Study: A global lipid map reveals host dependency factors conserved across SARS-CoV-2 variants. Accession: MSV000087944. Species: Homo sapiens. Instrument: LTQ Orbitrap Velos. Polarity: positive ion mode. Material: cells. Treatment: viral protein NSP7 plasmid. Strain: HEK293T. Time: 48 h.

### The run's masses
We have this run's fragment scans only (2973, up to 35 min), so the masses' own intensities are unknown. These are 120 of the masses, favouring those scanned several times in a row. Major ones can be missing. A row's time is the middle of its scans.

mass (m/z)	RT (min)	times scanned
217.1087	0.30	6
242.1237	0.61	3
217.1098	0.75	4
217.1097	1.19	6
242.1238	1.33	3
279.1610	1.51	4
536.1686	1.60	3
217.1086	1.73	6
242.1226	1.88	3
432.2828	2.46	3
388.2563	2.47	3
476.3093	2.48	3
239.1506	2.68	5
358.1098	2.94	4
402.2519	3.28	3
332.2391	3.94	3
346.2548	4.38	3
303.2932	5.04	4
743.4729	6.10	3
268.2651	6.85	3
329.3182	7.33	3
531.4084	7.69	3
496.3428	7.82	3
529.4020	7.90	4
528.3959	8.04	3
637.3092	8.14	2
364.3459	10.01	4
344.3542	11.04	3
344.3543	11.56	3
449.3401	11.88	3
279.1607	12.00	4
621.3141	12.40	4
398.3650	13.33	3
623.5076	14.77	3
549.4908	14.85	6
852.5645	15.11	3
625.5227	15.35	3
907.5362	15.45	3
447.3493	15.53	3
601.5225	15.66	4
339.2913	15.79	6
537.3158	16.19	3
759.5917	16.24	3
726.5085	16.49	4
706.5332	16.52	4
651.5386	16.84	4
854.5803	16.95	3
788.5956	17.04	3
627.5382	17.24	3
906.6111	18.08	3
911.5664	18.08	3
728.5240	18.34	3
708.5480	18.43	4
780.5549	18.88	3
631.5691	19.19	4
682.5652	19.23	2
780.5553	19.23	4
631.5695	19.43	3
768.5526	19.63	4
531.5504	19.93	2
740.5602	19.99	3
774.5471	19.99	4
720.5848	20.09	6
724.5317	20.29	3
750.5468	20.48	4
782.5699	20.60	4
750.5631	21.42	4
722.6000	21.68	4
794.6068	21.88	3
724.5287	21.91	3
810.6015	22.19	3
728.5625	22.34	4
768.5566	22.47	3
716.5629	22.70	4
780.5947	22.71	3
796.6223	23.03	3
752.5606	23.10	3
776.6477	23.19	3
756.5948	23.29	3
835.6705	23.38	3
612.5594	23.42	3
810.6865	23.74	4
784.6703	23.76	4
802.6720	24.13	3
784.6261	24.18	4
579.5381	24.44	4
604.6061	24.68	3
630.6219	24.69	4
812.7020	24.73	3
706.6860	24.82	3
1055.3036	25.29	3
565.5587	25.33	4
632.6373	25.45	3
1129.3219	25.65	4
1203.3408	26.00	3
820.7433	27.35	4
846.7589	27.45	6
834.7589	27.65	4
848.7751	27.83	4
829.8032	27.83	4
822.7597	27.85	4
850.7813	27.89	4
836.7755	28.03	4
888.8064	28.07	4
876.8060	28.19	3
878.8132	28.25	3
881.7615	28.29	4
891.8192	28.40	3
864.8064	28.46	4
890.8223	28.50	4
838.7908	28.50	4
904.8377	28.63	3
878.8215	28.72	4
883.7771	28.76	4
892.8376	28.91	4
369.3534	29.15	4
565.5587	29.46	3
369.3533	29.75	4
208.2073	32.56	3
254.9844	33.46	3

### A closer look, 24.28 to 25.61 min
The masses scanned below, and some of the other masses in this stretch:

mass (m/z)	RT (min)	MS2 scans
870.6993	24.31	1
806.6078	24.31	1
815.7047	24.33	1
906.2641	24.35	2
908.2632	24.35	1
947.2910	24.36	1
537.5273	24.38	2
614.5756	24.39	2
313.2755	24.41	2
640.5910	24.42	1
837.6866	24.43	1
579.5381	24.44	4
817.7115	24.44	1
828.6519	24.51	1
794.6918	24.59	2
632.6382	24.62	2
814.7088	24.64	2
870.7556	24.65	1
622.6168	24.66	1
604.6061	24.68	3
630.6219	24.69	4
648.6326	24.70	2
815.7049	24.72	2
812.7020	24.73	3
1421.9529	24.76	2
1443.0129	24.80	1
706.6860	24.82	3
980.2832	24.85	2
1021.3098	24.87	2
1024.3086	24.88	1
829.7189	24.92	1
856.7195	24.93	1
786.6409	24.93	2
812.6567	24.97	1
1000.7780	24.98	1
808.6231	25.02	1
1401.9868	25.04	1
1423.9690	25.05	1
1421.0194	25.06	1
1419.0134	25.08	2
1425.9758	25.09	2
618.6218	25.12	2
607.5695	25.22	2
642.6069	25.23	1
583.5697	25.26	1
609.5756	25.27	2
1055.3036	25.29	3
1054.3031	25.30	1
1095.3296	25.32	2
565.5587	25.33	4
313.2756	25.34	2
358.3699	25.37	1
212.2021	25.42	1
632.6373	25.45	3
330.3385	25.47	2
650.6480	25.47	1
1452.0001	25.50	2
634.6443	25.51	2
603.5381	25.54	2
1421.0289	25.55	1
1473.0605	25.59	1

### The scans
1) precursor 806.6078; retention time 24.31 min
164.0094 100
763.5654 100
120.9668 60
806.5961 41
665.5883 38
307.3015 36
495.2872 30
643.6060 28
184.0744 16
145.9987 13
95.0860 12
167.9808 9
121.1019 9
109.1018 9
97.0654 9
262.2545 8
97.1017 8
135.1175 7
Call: Tentative composition C45H86NNaO7P+. Likely class: Glycerophospholipids.
Peak assignments:
95.0860 C7H11+
97.0654 C6H9O+
97.1017 C7H13+
109.1018 C8H13+
121.1019 C9H13+
135.1175 C10H15+
145.9987 C2H6NNaO3P+
164.0094 C2H8NNaO4P+
262.2545 C18H32N+
307.3015 C21H39O+
495.2872 C25H45NaO6P+
665.5883 C43H78NaO3+
763.5654 C43H81NaO7P+ (loss of C2H5N)

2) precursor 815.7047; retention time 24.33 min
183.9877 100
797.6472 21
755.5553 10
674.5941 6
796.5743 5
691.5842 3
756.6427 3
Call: Tentative composition C47H96N2O6P+. A better scan would help confirm this.

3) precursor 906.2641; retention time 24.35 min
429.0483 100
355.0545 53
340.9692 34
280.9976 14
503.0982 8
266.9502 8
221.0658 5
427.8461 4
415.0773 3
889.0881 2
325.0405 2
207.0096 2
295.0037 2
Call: Reads as siloxane background ion. A better scan would help confirm this.

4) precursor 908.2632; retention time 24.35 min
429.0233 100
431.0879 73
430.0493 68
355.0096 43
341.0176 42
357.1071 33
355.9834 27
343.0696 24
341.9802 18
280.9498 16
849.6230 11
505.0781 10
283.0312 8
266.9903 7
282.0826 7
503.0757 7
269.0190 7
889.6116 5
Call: Reads as siloxane background ion. A better scan would help confirm this.

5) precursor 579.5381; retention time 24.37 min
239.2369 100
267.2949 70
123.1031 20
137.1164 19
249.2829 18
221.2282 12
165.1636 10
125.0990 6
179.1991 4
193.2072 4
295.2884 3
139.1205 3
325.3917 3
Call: Composition C37H71O4+; not identified further. A better scan would help confirm this.

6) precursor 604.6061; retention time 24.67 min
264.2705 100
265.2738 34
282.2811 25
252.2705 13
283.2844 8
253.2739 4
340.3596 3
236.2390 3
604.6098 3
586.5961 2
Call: Cer 18:1;O2/22:0, C40H79NO3, [M+H-H2O]+; ceramide by its class-specific fragments.
Peak assignments:
252.2705 C17H34N+
264.2705 C18H34N+
282.2811 C18H36NO+
604.6098 C40H78NO2+ precursor

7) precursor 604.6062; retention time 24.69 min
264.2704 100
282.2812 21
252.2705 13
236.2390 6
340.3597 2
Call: Fragments are those of a ceramide. Mass fits Cer 18:1;O2/22:0, C40H79NO3, as [M+H-H2O]+.
Peak assignments:
236.2390 C16H30N+
252.2705 C17H34N+
264.2704 C18H34N+
282.2812 C18H36NO+

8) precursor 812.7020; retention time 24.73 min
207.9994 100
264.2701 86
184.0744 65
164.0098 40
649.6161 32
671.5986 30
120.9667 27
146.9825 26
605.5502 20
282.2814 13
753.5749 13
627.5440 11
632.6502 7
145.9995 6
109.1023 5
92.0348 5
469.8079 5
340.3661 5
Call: The fragments point to hexosylceramide: HexCer 18:1;O2/24:0, C48H93NO8, [M+H]+.
Peak assignments:
92.0348 C2H6NO3+
109.1023 C8H13+
264.2701 C18H34N+
282.2814 C18H36NO+
649.6161 C42H81O4+

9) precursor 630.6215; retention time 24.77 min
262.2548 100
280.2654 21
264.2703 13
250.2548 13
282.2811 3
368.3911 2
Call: Composition C42H80NO2+; not identified further.
Peak assignments:
250.2548 C17H32N+
262.2548 C18H32N+
264.2703 C18H34N+
280.2654 C18H34NO+

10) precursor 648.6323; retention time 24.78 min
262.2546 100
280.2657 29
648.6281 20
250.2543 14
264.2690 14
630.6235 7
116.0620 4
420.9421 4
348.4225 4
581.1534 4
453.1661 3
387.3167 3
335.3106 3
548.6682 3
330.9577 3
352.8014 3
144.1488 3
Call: C42H82NO3+; most likely C42H81NO3 as [M+H]+. No structure assigned.
Peak assignments:
250.2543 C17H32N+
262.2546 C18H32N+
280.2657 C18H34NO+
630.6235 C42H80NO2+ (loss of H2O)
648.6281 C42H82NO3+ precursor

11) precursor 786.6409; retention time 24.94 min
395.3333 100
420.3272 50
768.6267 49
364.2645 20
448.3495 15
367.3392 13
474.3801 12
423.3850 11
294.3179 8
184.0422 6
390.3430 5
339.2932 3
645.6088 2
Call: Composition C45H89NO7P+; not identified further.
Peak assignments:
294.3179 C20H40N+
367.3392 C27H43+
395.3333 C28H43O+
423.3850 C27H51O3+

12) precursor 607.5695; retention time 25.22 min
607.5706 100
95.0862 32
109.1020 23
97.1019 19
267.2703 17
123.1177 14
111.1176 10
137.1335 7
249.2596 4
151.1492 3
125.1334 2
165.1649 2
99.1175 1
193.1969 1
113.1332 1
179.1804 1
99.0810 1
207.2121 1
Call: Composition C39H75O4+; not identified further.
Peak assignments:
95.0862 C7H11+
97.1019 C7H13+
99.1175 C7H15+
109.1020 C8H13+
111.1176 C8H15+
123.1177 C9H15+
125.1334 C9H17+
137.1335 C10H17+
151.1492 C11H19+
165.1649 C12H21+
249.2596 C18H33+
267.2703 C18H35O+
607.5706 C39H75O4+ precursor

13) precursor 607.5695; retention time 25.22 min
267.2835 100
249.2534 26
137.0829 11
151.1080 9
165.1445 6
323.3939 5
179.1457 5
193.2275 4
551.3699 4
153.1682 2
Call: Composition C39H75O4+; not identified further. A better scan would help confirm this. Much of the strong signal is not assigned to this ion.

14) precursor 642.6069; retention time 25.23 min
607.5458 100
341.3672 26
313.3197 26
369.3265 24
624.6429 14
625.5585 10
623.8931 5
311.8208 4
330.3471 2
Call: Composition C39H80NO5+; not identified further. A better scan would help confirm this. Much of the strong signal is not assigned to this ion.

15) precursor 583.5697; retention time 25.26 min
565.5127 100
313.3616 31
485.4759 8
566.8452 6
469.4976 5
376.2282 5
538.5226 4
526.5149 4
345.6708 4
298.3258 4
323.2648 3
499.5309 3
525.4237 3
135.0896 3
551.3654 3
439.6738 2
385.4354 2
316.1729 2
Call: Composition C37H75O4+; not identified further. A better scan would help confirm this. Much of the strong signal is not assigned to this ion.

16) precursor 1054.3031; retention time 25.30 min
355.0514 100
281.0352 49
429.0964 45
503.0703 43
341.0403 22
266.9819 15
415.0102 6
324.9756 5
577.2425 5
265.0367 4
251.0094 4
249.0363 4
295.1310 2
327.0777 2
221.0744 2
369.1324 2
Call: Reads as siloxane background ion. A better scan would help confirm this.

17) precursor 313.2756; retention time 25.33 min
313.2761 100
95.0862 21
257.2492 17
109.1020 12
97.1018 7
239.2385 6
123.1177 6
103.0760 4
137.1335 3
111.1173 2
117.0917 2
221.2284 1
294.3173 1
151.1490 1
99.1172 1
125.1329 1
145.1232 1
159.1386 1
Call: Composition C19H37O3+; not identified further.
Peak assignments:
95.0862 C7H11+
97.1018 C7H13+
99.1172 C7H15+
103.0760 C5H11O2+
109.1020 C8H13+
111.1173 C8H15+
117.0917 C6H13O2+
123.1177 C9H15+
125.1329 C9H17+
137.1335 C10H17+
145.1232 C8H17O2+
151.1490 C11H19+
159.1386 C9H19O2+
221.2284 C16H29+ (loss of C3H8O3)
239.2385 C16H31O+ (loss of C3H6O2)
257.2492 C16H33O2+ (loss of C3H4O)
313.2761 C19H37O3+ precursor

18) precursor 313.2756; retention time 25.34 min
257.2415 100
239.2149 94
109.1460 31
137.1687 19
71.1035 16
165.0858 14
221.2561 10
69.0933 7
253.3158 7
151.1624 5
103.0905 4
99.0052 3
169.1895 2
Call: Tentative composition C19H37O3+. A better scan would help confirm this. Much of the strong signal is not assigned to this ion.

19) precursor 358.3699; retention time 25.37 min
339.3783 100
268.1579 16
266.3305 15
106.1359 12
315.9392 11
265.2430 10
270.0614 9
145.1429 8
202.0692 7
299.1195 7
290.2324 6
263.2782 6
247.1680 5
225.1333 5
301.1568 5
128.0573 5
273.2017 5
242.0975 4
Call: Tentative composition C22H48NO2+.

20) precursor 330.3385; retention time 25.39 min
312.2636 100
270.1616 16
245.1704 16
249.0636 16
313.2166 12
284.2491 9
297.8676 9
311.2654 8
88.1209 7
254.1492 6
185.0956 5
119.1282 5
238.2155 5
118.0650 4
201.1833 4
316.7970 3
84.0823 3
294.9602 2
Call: Tentative composition C20H44NO2+. Much of the strong signal is not assigned to this ion.

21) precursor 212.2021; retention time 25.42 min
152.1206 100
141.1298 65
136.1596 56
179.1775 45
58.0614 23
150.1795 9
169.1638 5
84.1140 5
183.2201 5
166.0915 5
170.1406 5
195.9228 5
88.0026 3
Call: Tentative composition C13H26NO+. Much of the strong signal is not assigned to this ion.

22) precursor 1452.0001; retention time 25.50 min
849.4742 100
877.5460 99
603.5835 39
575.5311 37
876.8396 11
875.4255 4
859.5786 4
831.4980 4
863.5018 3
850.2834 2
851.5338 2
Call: Tentative composition C79H146NaO17P2+. A better scan would help confirm this. Much of the strong signal is not assigned to this ion.

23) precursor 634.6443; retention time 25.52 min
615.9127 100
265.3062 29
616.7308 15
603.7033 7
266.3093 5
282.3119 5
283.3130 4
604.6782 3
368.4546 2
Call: Tentative composition C42H82NO2+. The selected precursor is its M+2 isotope peak.

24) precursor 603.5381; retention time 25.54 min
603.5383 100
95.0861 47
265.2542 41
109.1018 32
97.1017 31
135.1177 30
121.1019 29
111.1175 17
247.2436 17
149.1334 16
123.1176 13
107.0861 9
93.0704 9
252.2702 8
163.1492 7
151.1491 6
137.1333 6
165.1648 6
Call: Composition C39H71O4+; not identified further.
Peak assignments:
93.0704 C7H9+
95.0861 C7H11+
97.1017 C7H13+
107.0861 C8H11+
109.1018 C8H13+
111.1175 C8H15+
121.1019 C9H13+
123.1176 C9H15+
135.1177 C10H15+
137.1333 C10H17+
149.1334 C11H17+
151.1491 C11H19+
163.1492 C12H19+
165.1648 C12H21+
247.2436 C18H31+
265.2542 C18H33O+
603.5383 C39H71O4+ precursor

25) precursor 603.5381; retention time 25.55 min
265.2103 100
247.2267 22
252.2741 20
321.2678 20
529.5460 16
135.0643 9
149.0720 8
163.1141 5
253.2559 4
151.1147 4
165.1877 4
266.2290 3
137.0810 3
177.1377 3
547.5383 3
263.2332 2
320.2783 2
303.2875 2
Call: Tentative composition C39H71O4+. Much of the strong signal is not assigned to this ion.

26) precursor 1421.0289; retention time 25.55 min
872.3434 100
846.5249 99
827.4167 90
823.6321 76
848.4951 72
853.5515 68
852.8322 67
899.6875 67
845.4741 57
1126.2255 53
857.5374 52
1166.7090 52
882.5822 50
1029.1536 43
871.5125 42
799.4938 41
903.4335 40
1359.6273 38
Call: Tentative composition C77H148NO17P2+. A better scan would help confirm this. Much of the strong signal is not assigned to this ion.

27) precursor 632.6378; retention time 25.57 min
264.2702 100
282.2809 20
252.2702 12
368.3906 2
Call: The fragments point to ceramide: Cer 18:1;O2/24:0, C42H83NO3, [M+H-H2O]+.
Peak assignments:
252.2702 C17H34N+
264.2702 C18H34N+
282.2809 C18H36NO+

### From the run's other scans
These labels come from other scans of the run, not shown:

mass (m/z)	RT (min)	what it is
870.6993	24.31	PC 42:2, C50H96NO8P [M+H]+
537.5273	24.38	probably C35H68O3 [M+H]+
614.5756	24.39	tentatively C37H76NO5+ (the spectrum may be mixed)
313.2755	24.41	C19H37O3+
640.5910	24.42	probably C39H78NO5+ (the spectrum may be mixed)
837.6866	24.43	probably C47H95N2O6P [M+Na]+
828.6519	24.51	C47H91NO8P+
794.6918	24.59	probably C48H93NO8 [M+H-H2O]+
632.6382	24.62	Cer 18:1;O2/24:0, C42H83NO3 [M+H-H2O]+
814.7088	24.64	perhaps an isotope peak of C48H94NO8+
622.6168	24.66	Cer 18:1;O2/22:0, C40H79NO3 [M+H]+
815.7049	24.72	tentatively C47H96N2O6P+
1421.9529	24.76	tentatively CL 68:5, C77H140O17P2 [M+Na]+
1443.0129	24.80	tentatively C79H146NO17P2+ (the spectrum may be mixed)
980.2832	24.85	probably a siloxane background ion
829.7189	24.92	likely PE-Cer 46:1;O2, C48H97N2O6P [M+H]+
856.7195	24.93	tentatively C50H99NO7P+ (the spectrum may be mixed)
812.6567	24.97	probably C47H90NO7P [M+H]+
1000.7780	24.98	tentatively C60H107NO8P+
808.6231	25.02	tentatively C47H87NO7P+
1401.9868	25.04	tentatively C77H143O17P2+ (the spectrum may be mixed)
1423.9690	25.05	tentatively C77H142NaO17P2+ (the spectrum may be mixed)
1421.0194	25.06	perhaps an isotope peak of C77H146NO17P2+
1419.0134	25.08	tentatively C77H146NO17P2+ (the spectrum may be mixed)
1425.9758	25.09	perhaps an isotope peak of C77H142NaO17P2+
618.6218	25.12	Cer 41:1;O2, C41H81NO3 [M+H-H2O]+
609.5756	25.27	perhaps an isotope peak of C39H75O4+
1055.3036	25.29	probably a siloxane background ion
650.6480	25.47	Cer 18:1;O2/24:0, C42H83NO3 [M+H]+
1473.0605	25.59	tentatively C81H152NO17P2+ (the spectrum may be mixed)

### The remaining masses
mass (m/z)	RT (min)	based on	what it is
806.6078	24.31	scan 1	tentatively C45H86NNaO7P+
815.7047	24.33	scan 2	tentatively C47H96N2O6P+
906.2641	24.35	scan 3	probably a siloxane background ion
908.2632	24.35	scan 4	probably a siloxane background ion
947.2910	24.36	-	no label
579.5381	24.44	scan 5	probably C37H71O4+
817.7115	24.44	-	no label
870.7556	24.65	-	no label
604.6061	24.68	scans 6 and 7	Cer 18:1;O2/22:0, C40H79NO3 [M+H-H2O]+
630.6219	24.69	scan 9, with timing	probably [M+H-H2O]+ of the molecule that gives 648.6326 (C42H81NO3)
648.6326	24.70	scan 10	probably C42H81NO3 [M+H]+
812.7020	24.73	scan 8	HexCer 18:1;O2/24:0, C48H93NO8 [M+H]+
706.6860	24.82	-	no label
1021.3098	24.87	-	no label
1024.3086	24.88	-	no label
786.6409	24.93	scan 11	C45H89NO7P+
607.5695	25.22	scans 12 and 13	C39H75O4+
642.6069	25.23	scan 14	probably C39H80NO5+ (the spectrum may be mixed)
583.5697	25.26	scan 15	probably C37H75O4+ (the spectrum may be mixed)
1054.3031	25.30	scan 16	probably a siloxane background ion
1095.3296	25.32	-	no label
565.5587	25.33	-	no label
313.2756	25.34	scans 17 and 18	C19H37O3+
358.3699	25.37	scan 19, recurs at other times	tentatively C22H48NO2+ (perhaps background, or a peak's tail)
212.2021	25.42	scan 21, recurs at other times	tentatively C13H26NO+ (the spectrum may be mixed) (perhaps background, or a peak's tail)
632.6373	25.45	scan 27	Cer 18:1;O2/24:0, C42H83NO3 [M+H-H2O]+
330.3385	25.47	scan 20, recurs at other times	tentatively C20H44NO2+ (the spectrum may be mixed) (perhaps background, or a peak's tail)
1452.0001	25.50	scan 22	tentatively C79H146NaO17P2+ (the spectrum may be mixed)
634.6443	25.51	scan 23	perhaps an isotope peak of C42H82NO2+
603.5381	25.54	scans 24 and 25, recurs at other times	C39H71O4+ (perhaps background, or a peak's tail)
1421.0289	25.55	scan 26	tentatively C77H148NO17P2+ (the spectrum may be mixed)

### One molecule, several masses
- At 24.70 min, 2 masses probably come from one molecule, C42H81NO3: 648.6326 [M+H]+ and 630.6219 [M+H-H2O]+.